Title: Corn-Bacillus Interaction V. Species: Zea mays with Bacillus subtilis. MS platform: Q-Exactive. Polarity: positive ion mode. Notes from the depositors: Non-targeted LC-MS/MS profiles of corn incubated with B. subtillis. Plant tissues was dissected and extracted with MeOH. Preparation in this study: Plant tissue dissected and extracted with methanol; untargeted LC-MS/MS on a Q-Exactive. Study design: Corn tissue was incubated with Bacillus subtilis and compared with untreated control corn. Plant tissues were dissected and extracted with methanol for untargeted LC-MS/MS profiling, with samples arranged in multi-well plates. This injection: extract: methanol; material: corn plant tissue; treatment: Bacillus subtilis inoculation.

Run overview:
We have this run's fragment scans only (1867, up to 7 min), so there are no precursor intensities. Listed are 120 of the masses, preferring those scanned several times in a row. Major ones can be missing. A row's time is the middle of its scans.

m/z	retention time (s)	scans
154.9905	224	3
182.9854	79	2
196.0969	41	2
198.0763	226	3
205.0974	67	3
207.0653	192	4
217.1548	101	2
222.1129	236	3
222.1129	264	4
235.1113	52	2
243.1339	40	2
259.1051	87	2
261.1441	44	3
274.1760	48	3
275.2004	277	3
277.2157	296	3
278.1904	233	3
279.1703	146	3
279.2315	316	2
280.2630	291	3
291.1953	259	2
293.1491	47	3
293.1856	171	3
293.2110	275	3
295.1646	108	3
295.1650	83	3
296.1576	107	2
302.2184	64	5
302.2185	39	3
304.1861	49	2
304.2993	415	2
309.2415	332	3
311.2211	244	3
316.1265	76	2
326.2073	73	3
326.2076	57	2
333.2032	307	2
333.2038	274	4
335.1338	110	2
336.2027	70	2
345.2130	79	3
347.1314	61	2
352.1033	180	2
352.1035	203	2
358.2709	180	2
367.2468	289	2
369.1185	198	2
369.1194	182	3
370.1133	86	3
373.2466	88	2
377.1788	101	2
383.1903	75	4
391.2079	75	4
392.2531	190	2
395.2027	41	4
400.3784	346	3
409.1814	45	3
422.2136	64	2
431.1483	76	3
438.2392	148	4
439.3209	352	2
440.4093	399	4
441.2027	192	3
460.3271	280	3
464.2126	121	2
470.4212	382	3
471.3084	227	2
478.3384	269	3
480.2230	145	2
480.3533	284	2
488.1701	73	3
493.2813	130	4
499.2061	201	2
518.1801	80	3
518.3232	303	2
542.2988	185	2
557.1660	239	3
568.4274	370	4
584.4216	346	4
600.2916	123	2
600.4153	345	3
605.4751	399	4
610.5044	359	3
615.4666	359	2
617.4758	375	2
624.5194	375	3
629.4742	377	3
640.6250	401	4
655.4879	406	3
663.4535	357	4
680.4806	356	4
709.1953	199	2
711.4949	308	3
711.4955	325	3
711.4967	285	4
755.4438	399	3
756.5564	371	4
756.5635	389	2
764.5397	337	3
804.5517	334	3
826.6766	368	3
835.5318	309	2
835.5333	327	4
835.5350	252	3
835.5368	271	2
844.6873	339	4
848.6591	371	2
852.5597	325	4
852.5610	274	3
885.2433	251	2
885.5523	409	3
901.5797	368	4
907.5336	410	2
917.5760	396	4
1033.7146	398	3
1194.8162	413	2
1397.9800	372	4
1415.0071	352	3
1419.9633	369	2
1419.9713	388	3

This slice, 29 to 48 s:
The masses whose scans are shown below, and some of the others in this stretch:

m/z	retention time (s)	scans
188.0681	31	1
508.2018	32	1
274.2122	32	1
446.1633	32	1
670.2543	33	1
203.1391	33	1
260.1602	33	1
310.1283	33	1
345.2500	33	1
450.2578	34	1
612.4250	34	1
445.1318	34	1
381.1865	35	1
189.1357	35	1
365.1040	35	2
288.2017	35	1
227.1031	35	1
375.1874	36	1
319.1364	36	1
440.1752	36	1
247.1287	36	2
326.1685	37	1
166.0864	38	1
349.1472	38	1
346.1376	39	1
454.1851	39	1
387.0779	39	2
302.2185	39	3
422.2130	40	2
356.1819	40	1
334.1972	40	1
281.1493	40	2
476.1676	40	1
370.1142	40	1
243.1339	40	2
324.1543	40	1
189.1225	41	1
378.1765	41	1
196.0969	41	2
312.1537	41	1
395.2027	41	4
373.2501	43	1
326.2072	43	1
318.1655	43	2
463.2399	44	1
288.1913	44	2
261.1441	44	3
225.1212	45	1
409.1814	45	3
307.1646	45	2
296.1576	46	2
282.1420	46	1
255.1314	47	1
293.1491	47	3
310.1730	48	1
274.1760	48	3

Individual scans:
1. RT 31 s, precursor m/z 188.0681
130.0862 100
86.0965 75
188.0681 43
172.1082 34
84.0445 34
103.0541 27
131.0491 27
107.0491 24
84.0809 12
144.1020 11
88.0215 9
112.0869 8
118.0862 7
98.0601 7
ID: The ion is C9H11NNaO2+. This ion alone may not settle the call. Some main peaks are unassigned, so the spectrum may be mixed.

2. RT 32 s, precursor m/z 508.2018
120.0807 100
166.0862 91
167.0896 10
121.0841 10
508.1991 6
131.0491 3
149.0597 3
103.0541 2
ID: Tentative composition C21H34NO13+. This ion alone may not settle the call.
Peaks:
  m/z 120.0807 C8H10N+
  m/z 166.0862 C9H12NO2+
  m/z 508.1991 precursor

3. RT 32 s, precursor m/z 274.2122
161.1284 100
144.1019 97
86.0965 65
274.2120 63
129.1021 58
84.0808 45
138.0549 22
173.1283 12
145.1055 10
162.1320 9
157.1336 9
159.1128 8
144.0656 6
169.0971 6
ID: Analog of isoleucyl-lysine (CCC(C)C(N)C(=O)NC(CCCCN)C(=O)O); mass difference +14.0157, +CH2. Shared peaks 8, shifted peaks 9. Formula C13H27N3O3, [M+H]+. The link is tentative.
Peaks:
  m/z 84.0808 C5H10N+ (C8H18N2O3 lost)
  m/z 86.0965 C5H12N+ (C8H16N2O3 lost)
  m/z 129.1021 C6H13N2O+ (C7H15NO2 lost)
  m/z 144.0656 C6H10NO3+ (C7H18N2 lost)
  m/z 144.1019 C7H14NO2+ (C6H14N2O lost)
  m/z 157.1336 C8H17N2O+ (C5H11NO2 lost)
  m/z 161.1284 C7H17N2O2+ (C6H11NO lost)
  m/z 274.2120 precursor

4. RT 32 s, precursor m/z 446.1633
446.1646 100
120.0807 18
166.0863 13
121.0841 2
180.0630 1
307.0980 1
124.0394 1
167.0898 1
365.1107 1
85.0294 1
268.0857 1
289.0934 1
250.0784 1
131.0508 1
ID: Small ions: 124.0394 C6H6NO2+, 120.0807 C8H10N+. Possible markers: 120.0807 (phenylalanine immonium). No confident formula. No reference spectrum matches.

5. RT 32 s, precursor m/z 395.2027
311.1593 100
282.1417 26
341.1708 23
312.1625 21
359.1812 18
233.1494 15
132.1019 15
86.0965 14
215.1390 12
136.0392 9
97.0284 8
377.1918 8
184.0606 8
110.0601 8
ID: Ion C16H31N2O9+, likely [M+H]+ of C16H30N2O9; structure open.
Peaks:
  m/z 86.0965 C5H12N+
  m/z 97.0284 C5H5O2+
  m/z 110.0601 C6H8NO+
  m/z 132.1019 C6H14NO2+
  m/z 136.0392 C7H6NO2+
  m/z 184.0606 C8H10NO4+
  m/z 215.1390 C10H19N2O3+ (C6H12O6 lost)
  m/z 233.1494 C10H21N2O4+ (C6H10O5 lost)
  m/z 311.1593 C15H23N2O5+
  m/z 341.1708 C16H25N2O6+ (3 H2O lost)
  m/z 359.1812 C16H27N2O7+ (2 H2O lost)
  m/z 377.1918 C16H29N2O8+ (H2O lost)

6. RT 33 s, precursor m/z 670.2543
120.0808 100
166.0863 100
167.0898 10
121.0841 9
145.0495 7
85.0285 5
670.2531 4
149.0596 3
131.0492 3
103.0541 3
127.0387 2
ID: Small ions: 120.0808 C8H10N+, 85.0285 C4H5O2+. Possible markers: 120.0808 (phenylalanine immonium). No confident formula. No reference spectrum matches.

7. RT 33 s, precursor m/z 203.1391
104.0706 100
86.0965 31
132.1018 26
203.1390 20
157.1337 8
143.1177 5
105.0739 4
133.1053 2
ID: Ion C9H19N2O3+, likely [M+H]+ of C9H18N2O3; structure open.
Peaks:
  m/z 86.0965 C5H12N+ (C4H7NO3 lost)
  m/z 104.0706 C4H10NO2+ (C5H9NO lost)
  m/z 132.1018 C6H14NO2+ (C3H5NO lost)
  m/z 143.1177 C7H15N2O+ (C2H4O2 lost)
  m/z 157.1337 C8H17N2O+ (CH2O2 lost)
  m/z 203.1390 precursor

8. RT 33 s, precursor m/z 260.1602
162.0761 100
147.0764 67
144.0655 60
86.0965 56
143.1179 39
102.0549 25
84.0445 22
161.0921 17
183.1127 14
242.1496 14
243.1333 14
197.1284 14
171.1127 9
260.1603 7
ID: Ion C11H22N3O4+, likely [M+H]+ of C11H21N3O4; structure open.
Peaks:
  m/z 84.0445 C4H6NO+ (C7H16N2O3 lost)
  m/z 86.0965 C5H12N+ (C6H10N2O4 lost)
  m/z 102.0549 C4H8NO2+ (C7H14N2O2 lost)
  m/z 143.1179 C7H15N2O+ (C4H7NO3 lost)
  m/z 144.0655 C6H10NO3+ (C5H12N2O lost)
  m/z 147.0764 C5H11N2O3+ (C6H11NO lost)
  m/z 161.0921 C6H13N2O3+ (C5H9NO lost)
  m/z 162.0761 C6H12NO4+ (C5H10N2 lost)
  m/z 171.1127 C8H15N2O2+ (C3H7NO2 lost)
  m/z 183.1127 C9H15N2O2+ (C2H7NO2 lost)
  m/z 197.1284 C10H17N2O2+ (CH5NO2 lost)
  m/z 242.1496 C11H20N3O3+ (H2O lost)
  m/z 243.1333 C11H19N2O4+ (NH3 lost)
  m/z 260.1603 precursor

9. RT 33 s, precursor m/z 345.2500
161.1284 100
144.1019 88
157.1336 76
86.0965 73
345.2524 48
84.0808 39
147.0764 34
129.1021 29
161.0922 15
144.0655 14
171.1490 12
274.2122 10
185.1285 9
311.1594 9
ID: Ion C16H33N4O4+, likely [M+H]+ of C16H32N4O4; structure open.
Peaks:
  m/z 84.0808 C5H10N+
  m/z 86.0965 C5H12N+
  m/z 129.1021 C6H13N2O+
  m/z 144.0655 C6H10NO3+
  m/z 144.1019 C7H14NO2+
  m/z 147.0764 C5H11N2O3+ (C11H22N2O lost)
  m/z 157.1336 C8H17N2O+ (C8H16N2O3 lost)
  m/z 161.0922 C6H13N2O3+ (C10H20N2O lost)
  m/z 161.1284 C7H17N2O2+ (C9H16N2O2 lost)
  m/z 171.1490 C9H19N2O+ (C7H14N2O3 lost)
  m/z 185.1285 C9H17N2O2+ (C7H16N2O2 lost)
  m/z 274.2122 C13H28N3O3+ (C3H5NO lost)
  m/z 345.2524 precursor

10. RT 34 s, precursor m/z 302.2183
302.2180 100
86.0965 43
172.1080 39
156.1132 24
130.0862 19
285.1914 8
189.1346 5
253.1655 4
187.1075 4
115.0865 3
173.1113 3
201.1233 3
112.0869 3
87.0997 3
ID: Ion C13H28N5O3+, likely [M+H]+ of C13H27N5O3; structure open. Class: Carboxylic acids and derivatives.
Peaks:
  m/z 86.0965 C5H12N+
  m/z 112.0869 C5H10N3+ (C8H18N2O3 lost)
  m/z 115.0865 C5H11N2O+ (C8H17N3O2 lost)
  m/z 130.0862 C6H12NO2+ (C7H16N4O lost)
  m/z 156.1132 C7H14N3O+ (C6H14N2O2 lost)
  m/z 172.1080 C7H14N3O2+ (C6H14N2O lost)
  m/z 187.1075 C8H15N2O3+ (C5H13N3 lost)
  m/z 189.1346 C7H17N4O2+ (C6H11NO lost)
  m/z 201.1233 C9H17N2O3+ (C4H11N3 lost)
  m/z 253.1655 C12H21N4O2+
  m/z 285.1914 C13H25N4O3+ (NH3 lost)
  m/z 302.2180 precursor

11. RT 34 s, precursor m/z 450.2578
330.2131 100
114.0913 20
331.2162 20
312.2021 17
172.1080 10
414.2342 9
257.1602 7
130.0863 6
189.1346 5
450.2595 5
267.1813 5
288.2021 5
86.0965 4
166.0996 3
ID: Small ions: 172.1080 C7H14N3O2+, 130.0863 C6H12NO2+, 114.0913 C6H12NO+. No confident formula. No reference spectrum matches.

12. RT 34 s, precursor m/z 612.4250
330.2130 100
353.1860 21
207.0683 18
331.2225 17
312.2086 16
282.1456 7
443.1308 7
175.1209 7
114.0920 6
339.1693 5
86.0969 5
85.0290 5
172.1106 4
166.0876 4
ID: Small ions: 114.0920 C6H12NO+, 86.0969 C5H12N+, 85.0290 C4H5O2+. No confident formula. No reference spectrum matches.

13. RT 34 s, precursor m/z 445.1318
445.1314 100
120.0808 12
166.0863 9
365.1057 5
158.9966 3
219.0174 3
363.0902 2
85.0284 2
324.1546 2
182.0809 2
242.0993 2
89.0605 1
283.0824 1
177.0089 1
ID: Small ions: 120.0808 C8H10N+, 89.0605 C4H9O2+, 85.0284 C4H5O2+. Possible markers: 120.0808 (phenylalanine immonium). No confident formula. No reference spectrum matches.

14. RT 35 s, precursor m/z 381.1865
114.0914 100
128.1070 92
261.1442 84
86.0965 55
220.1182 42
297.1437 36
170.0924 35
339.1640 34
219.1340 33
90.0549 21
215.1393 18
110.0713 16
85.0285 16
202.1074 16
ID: Ion C15H29N2O9+, likely [M+H]+ of C15H28N2O9; structure open.
Peaks:
  m/z 85.0285 C4H5O2+
  m/z 86.0965 C5H12N+
  m/z 90.0549 C3H8NO2+
  m/z 114.0914 C6H12NO+
  m/z 128.1070 C7H14NO+
  m/z 202.1074 C9H16NO4+ (C6H13NO5 lost)
  m/z 215.1393 C10H19N2O3+ (C5H10O6 lost)
  m/z 219.1340 C9H19N2O4+ (C6H10O5 lost)
  m/z 220.1182 C9H18NO5+ (C6H11NO4 lost)
  m/z 261.1442 C11H21N2O5+ (C4H8O4 lost)
  m/z 297.1437 C14H21N2O5+
  m/z 339.1640 C14H27O9+ (CH2N2 lost)

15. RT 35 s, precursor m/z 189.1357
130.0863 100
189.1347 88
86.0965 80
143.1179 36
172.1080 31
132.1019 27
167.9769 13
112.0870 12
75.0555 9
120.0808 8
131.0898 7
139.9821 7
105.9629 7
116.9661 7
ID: Ion C7H17N4O2+, likely [M+H]+ of C7H16N4O2; structure open.
Peaks:
  m/z 75.0555 C2H7N2O+ (C5H10N2O lost)
  m/z 86.0965 C5H12N+ (C2H5N3O2 lost)
  m/z 112.0870 C5H10N3+ (C2H7NO2 lost)
  m/z 130.0863 C6H12NO2+ (CH5N3 lost)
  m/z 132.1019 C6H14NO2+ (CH3N3 lost)
  m/z 172.1080 C7H14N3O2+ (NH3 lost)
  m/z 189.1347 precursor

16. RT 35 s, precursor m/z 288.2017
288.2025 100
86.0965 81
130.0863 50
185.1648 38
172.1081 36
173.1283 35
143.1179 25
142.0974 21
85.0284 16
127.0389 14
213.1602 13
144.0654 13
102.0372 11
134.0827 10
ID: Small ions: 143.1179 C7H15N2O+, 142.0974 C6H12N3O+, 86.0965 C5H12N+, 85.0284 C4H5O2+. Possible markers: 86.0965 (leucine or isoleucine immonium). No confident formula. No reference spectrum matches.

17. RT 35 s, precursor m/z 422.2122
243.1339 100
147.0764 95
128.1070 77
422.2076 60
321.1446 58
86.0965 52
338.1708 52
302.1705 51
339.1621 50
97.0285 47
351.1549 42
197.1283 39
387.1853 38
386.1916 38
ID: Mass differences fit 2 H2O to 386.1916. Small ions: 147.0764 C5H11N2O3+, 128.1070 C7H14NO+, 97.0285 C5H5O2+, 86.0965 C5H12N+. Possible markers: 86.0965 (leucine or isoleucine immonium). Tentative formulas, best first: C17H32N3O9+ 0.21. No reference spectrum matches.

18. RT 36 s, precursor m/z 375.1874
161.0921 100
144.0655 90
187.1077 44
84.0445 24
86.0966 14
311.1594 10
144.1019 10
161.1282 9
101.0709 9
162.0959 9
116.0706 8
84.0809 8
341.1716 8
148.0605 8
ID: Ion C15H27N4O7+, likely [M+H]+ of C15H26N4O7; structure open. A better scan would help confirm this.
Peaks:
  m/z 84.0445 C4H6NO+
  m/z 84.0809 C5H10N+
  m/z 86.0966 C5H12N+
  m/z 101.0709 C4H9N2O+
  m/z 116.0706 C5H10NO2+
  m/z 144.0655 C6H10NO3+
  m/z 144.1019 C7H14NO2+
  m/z 148.0605 C5H10NO4+
  m/z 161.0921 C6H13N2O3+
  m/z 161.1282 C7H17N2O2+
  m/z 187.1077 C8H15N2O3+ (C7H12N2O4 lost)

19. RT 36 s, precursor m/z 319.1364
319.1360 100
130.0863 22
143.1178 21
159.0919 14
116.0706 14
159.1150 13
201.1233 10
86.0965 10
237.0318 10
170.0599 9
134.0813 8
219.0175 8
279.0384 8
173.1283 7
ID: Small ions: 159.0919 C10H11N2+, 134.0813 C5H12NO3+, 130.0863 C6H12NO2+, 116.0706 C5H10NO2+, 86.0965 C5H12N+. Possible markers: 159.0919 (tryptophan immonium), 86.0965 (leucine or isoleucine immonium). No confident formula. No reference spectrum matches.

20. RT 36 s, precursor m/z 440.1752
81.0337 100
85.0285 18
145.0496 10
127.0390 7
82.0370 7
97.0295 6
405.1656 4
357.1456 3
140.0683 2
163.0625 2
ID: Ion C17H30NO12+, likely [M+NH4]+ of C17H26O12; structure open.
Peaks:
  m/z 81.0337 C5H5O+
  m/z 85.0285 C4H5O2+
  m/z 127.0390 C6H7O3+
  m/z 145.0496 C6H9O4+

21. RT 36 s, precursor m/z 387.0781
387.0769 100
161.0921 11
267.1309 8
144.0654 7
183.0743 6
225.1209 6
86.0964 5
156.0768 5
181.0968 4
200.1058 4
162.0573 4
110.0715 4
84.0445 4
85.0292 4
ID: Small ions: 161.0921 C6H13N2O3+, 156.0768 C6H10N3O2+, 144.0654 C6H10NO3+, 86.0964 C5H12N+, 85.0292 C4H5O2+, 84.0445 C4H6NO+. Possible markers: 86.0964 (leucine or isoleucine immonium), 84.0445 (glutamate or glutamine fragment). No confident formula. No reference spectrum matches.

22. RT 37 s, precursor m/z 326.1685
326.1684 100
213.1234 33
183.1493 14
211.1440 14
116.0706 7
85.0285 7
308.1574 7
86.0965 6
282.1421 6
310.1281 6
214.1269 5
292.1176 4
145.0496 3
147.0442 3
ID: Ion C13H25N3NaO5+, likely [M+Na]+ of C13H25N3O5; structure open. This ion alone may not settle the call.
Peaks:
  m/z 85.0285 C4H5O2+
  m/z 86.0965 C5H12N+
  m/z 116.0706 C5H10NO2+
  m/z 145.0496 C6H9O4+ (C7H16N3NaO lost)
  m/z 147.0442 C9H7O2+
  m/z 183.1493 C10H19N2O+ (C3H6NNaO4 lost)
  m/z 211.1440 C11H19N2O2+ (C2H6NNaO3 lost)
  m/z 213.1234 C10H17N2O3+ (C3H8NNaO2 lost)
  m/z 282.1421 C11H21N3NaO4+ (C2H4O lost)
  m/z 308.1574 C13H23N3NaO4+ (H2O lost)
  m/z 326.1684 precursor

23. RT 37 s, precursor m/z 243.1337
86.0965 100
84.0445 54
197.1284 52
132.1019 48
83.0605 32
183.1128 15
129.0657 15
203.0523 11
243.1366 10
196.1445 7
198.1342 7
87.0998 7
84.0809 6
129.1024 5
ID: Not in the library, but it fragments like Pyroglutamylvaline (CC(C)C(NC(=O)C1CCC(=O)N1)C(=O)O) offset by +14.0157 = +CH2. (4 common, 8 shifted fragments) So [M+H]+ of C11H18N2O4. The formula is firmer than the structure.
Peaks:
  m/z 84.0445 C4H6NO+ (C7H13NO3 lost)
  m/z 84.0809 C5H10N+ (C6H9NO4 lost)
  m/z 86.0965 C5H12N+ (C6H7NO4 lost)
  m/z 129.0657 C5H9N2O2+ (C6H10O2 lost)
  m/z 132.1019 C6H14NO2+ (C5H5NO2 lost)
  m/z 183.1128 C9H15N2O2+ (C2H4O2 lost)
  m/z 197.1284 C10H17N2O2+ (CH2O2 lost)
  m/z 243.1366 precursor

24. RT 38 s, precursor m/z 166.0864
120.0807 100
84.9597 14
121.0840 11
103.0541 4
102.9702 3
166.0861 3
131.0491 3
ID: Likely Phenylalanine, NC(Cc1ccccc1)C(=O)O (C9H11NO2, [M+H]+).
Peaks:
  m/z 103.0541 C8H7+ (CH5NO2 lost)
  m/z 120.0807 C8H10N+ phenylalanine immonium
  m/z 166.0861 precursor
Ranked candidates for C9H11NO2 [M+H]+:
  Phenylalanine, NC(Cc1ccccc1)C(=O)O 0.83
  something else 0.17

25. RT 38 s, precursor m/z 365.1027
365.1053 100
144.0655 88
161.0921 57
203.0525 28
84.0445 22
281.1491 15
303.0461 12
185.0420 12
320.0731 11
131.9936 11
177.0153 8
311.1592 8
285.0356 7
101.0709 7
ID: Small ions: 161.0921 C6H13N2O3+, 144.0655 C6H10NO3+, 101.0709 C4H9N2O+, 84.0445 C4H6NO+. Possible markers: 84.0445 (glutamate or glutamine fragment). No confident formula. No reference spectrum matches.

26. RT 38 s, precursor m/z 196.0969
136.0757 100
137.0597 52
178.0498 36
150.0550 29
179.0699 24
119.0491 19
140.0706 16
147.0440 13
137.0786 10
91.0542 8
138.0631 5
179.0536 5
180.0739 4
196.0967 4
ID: Likely Tyrosine methyl ester, COC(=O)C(N)Cc1ccc(O)cc1 or a close isomer (C10H13NO3, [M+H]+).
Peaks:
  m/z 91.0542 C7H7+ (C3H7NO3 lost)
  m/z 119.0491 C8H7O+ (C2H7NO2 lost)
  m/z 136.0757 C8H10NO+ (C2H4O2 lost)
  m/z 137.0597 C8H9O2+ (C2H5NO lost)
  m/z 140.0706 C7H10NO2+ (C3H4O lost)
  m/z 147.0440 C9H7O2+
  m/z 150.0550 C8H8NO2+ (C2H6O lost)
  m/z 179.0699 C10H11O3+ (NH3 lost)
  m/z 196.0967 precursor
Ranked candidates for C10H13NO3 [M+H]+:
  Tyrosine methyl ester, COC(=O)C(N)Cc1ccc(O)cc1 0.49
  something else 0.51

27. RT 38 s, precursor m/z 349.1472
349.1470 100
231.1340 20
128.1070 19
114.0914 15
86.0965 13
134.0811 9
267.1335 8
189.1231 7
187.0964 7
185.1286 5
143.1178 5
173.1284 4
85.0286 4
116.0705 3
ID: Small ions: 134.0811 C5H12NO3+, 128.1070 C7H14NO+, 116.0705 C5H10NO2+, 114.0914 C6H12NO+, 86.0965 C5H12N+, 85.0286 C4H5O2+. Possible markers: 86.0965 (leucine or isoleucine immonium). No confident formula. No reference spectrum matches.

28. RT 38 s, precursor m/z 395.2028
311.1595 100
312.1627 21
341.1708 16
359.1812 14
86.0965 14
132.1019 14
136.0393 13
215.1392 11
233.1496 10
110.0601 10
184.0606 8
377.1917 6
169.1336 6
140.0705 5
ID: Ion C16H31N2O9+, likely [M+H]+ of C16H30N2O9; structure open. Class: Carboxylic acids and derivatives.
Peaks:
  m/z 86.0965 C5H12N+
  m/z 110.0601 C6H8NO+
  m/z 132.1019 C6H14NO2+
  m/z 136.0393 C7H6NO2+
  m/z 140.0705 C7H10NO2+
  m/z 169.1336 C9H17N2O+
  m/z 184.0606 C8H10NO4+
  m/z 215.1392 C10H19N2O3+ (C6H12O6 lost)
  m/z 233.1496 C10H21N2O4+ (C6H10O5 lost)
  m/z 311.1595 C15H23N2O5+
  m/z 341.1708 C16H25N2O6+ (3 H2O lost)
  m/z 359.1812 C16H27N2O7+ (2 H2O lost)
  m/z 377.1917 C16H29N2O8+ (H2O lost)

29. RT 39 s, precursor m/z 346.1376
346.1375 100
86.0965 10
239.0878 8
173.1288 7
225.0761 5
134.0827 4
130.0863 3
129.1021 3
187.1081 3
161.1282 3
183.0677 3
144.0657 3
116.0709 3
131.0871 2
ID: Small ions: 144.0657 C6H10NO3+, 130.0863 C6H12NO2+, 116.0709 C5H10NO2+, 86.0965 C5H12N+. Possible markers: 86.0965 (leucine or isoleucine immonium). No confident formula. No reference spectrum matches.

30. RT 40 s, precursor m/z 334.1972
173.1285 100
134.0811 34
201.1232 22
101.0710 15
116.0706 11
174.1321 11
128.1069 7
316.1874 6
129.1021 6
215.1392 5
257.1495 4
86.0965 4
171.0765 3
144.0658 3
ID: Ion C14H28N3O6+, likely [M+H]+ of C14H27N3O6; structure open.
Peaks:
  m/z 101.0710 C4H9N2O+
  m/z 116.0706 C5H10NO2+
  m/z 128.1069 C7H14NO+
  m/z 129.1021 C6H13N2O+
  m/z 134.0811 C5H12NO3+
  m/z 173.1285 C8H17N2O2+ (C6H11NO4 lost)
  m/z 201.1232 C9H17N2O3+ (C5H11NO3 lost)
  m/z 215.1392 C10H19N2O3+ (C4H9NO3 lost)
  m/z 316.1874 C14H26N3O5+ (H2O lost)

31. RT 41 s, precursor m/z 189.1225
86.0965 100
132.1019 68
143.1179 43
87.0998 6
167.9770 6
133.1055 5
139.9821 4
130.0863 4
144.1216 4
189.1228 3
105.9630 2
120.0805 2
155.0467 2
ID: The ion is C8H17N2O3+.
Peaks:
  m/z 86.0965 C5H12N+ (C3H5NO3 lost)
  m/z 130.0863 C6H12NO2+ (C2H5NO lost)
  m/z 132.1019 C6H14NO2+ (C2H3NO lost)
  m/z 143.1179 C7H15N2O+ (CH2O2 lost)
  m/z 189.1228 precursor

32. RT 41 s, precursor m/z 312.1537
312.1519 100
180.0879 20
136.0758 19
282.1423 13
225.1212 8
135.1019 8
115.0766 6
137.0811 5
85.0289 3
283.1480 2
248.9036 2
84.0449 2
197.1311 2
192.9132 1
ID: Mass differences fit CH2O to 282.1423. Small ions: 136.0758 C8H10NO+, 135.1019 C6H15O3+, 85.0289 C4H5O2+, 84.0449 C4H6NO+. Possible markers: 136.0758 (tyrosine immonium). No confident formula. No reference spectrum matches.

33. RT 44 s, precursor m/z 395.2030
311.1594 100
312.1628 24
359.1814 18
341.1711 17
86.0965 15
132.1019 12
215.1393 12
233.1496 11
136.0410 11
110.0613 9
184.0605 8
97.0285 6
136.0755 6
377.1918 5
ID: Ion C16H31N2O9+, likely [M+H]+ of C16H30N2O9; structure open. Class: Carboxylic acids and derivatives.
Peaks:
  m/z 86.0965 C5H12N+
  m/z 97.0285 C5H5O2+
  m/z 132.1019 C6H14NO2+
  m/z 136.0755 C8H10NO+
  m/z 184.0605 C8H10NO4+
  m/z 215.1393 C10H19N2O3+ (C6H12O6 lost)
  m/z 233.1496 C10H21N2O4+ (C6H10O5 lost)
  m/z 311.1594 C15H23N2O5+
  m/z 341.1711 C16H25N2O6+ (3 H2O lost)
  m/z 359.1814 C16H27N2O7+ (2 H2O lost)
  m/z 377.1918 C16H29N2O8+ (H2O lost)

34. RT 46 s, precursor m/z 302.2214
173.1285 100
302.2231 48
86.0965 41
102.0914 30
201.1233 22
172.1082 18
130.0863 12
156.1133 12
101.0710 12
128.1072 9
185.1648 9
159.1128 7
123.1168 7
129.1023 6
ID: Small ions: 129.1023 C6H13N2O+, 128.1072 C7H14NO+, 123.1168 C9H15+, 102.0914 C5H12NO+, 101.0710 C4H9N2O+, 86.0965 C5H12N+. Possible markers: 86.0965 (leucine or isoleucine immonium). No confident formula. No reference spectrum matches.

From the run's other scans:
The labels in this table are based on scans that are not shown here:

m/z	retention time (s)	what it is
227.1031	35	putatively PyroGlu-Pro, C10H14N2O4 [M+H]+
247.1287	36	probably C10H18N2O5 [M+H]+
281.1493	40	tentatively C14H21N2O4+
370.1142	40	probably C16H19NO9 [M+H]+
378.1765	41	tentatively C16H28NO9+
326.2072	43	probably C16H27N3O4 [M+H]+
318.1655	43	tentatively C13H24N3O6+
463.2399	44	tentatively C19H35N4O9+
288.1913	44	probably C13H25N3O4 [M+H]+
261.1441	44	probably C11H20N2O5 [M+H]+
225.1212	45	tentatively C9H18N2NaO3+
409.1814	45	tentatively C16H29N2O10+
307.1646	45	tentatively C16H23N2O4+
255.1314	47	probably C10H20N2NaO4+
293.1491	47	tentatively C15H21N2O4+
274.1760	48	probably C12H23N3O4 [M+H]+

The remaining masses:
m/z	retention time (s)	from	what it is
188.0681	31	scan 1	probably C9H11NNaO2+ (the spectrum may be mixed)
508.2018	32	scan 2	tentatively C21H34NO13+
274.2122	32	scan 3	probably C13H27N3O3 [M+H]+
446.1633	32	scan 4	unknown
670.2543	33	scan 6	unknown
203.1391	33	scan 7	probably C9H18N2O3 [M+H]+
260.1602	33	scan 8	probably C11H21N3O4 [M+H]+
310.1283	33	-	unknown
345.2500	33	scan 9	probably C16H32N4O4 [M+H]+
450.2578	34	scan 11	unknown
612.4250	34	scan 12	unknown
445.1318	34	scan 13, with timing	probably [M+Na]+ of the molecule that gives 440.1752 (C17H26O12)
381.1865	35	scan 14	probably C15H28N2O9 [M+H]+
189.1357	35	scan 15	probably C7H16N4O2 [M+H]+
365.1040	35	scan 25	unknown
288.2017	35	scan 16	unknown
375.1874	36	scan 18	probably C15H26N4O7 [M+H]+
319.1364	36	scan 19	unknown
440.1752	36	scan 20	probably C17H26O12 [M+NH4]+
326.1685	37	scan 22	probably C13H25N3O5 [M+Na]+
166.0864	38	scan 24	likely Phenylalanine, C9H11NO2 [M+H]+
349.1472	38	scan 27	unknown
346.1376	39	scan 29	unknown
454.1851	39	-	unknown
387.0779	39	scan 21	unknown
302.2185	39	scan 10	probably C13H27N5O3 [M+H]+
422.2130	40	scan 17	unknown
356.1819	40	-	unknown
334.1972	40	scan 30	probably C14H27N3O6 [M+H]+
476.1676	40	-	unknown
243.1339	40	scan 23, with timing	probably [M+H-H2O]+ of the molecule that gives 261.1441 (C11H20N2O5)
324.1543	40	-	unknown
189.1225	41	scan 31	C8H17N2O3+
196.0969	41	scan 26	likely Tyrosine methyl ester or an isomer, C10H13NO3 [M+H]+
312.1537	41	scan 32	unknown
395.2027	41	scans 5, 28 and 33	probably C16H30N2O9 [M+H]+
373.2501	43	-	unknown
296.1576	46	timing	probably [M+Na]+ of the molecule that gives 274.1760 (C12H23N3O4)
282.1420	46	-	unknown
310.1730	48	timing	probably [M+Na]+ of the molecule that gives 288.1913 (C13H25N3O4)

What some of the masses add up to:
- At 36 s, 2 masses probably come from one molecule, C17H26O12: 440.1752 [M+NH4]+ and 445.1318 [M+Na]+.
- At 44 s, 2 masses probably come from one molecule, C13H25N3O4: 288.1913 [M+H]+ and 310.1730 [M+Na]+.
- At 44 s, 2 masses probably come from one molecule, C11H20N2O5: 261.1441 [M+H]+ and 243.1339 [M+H-H2O]+.
- At 48 s, 2 masses probably come from one molecule, C12H23N3O4: 274.1760 [M+H]+ and 296.1576 [M+Na]+.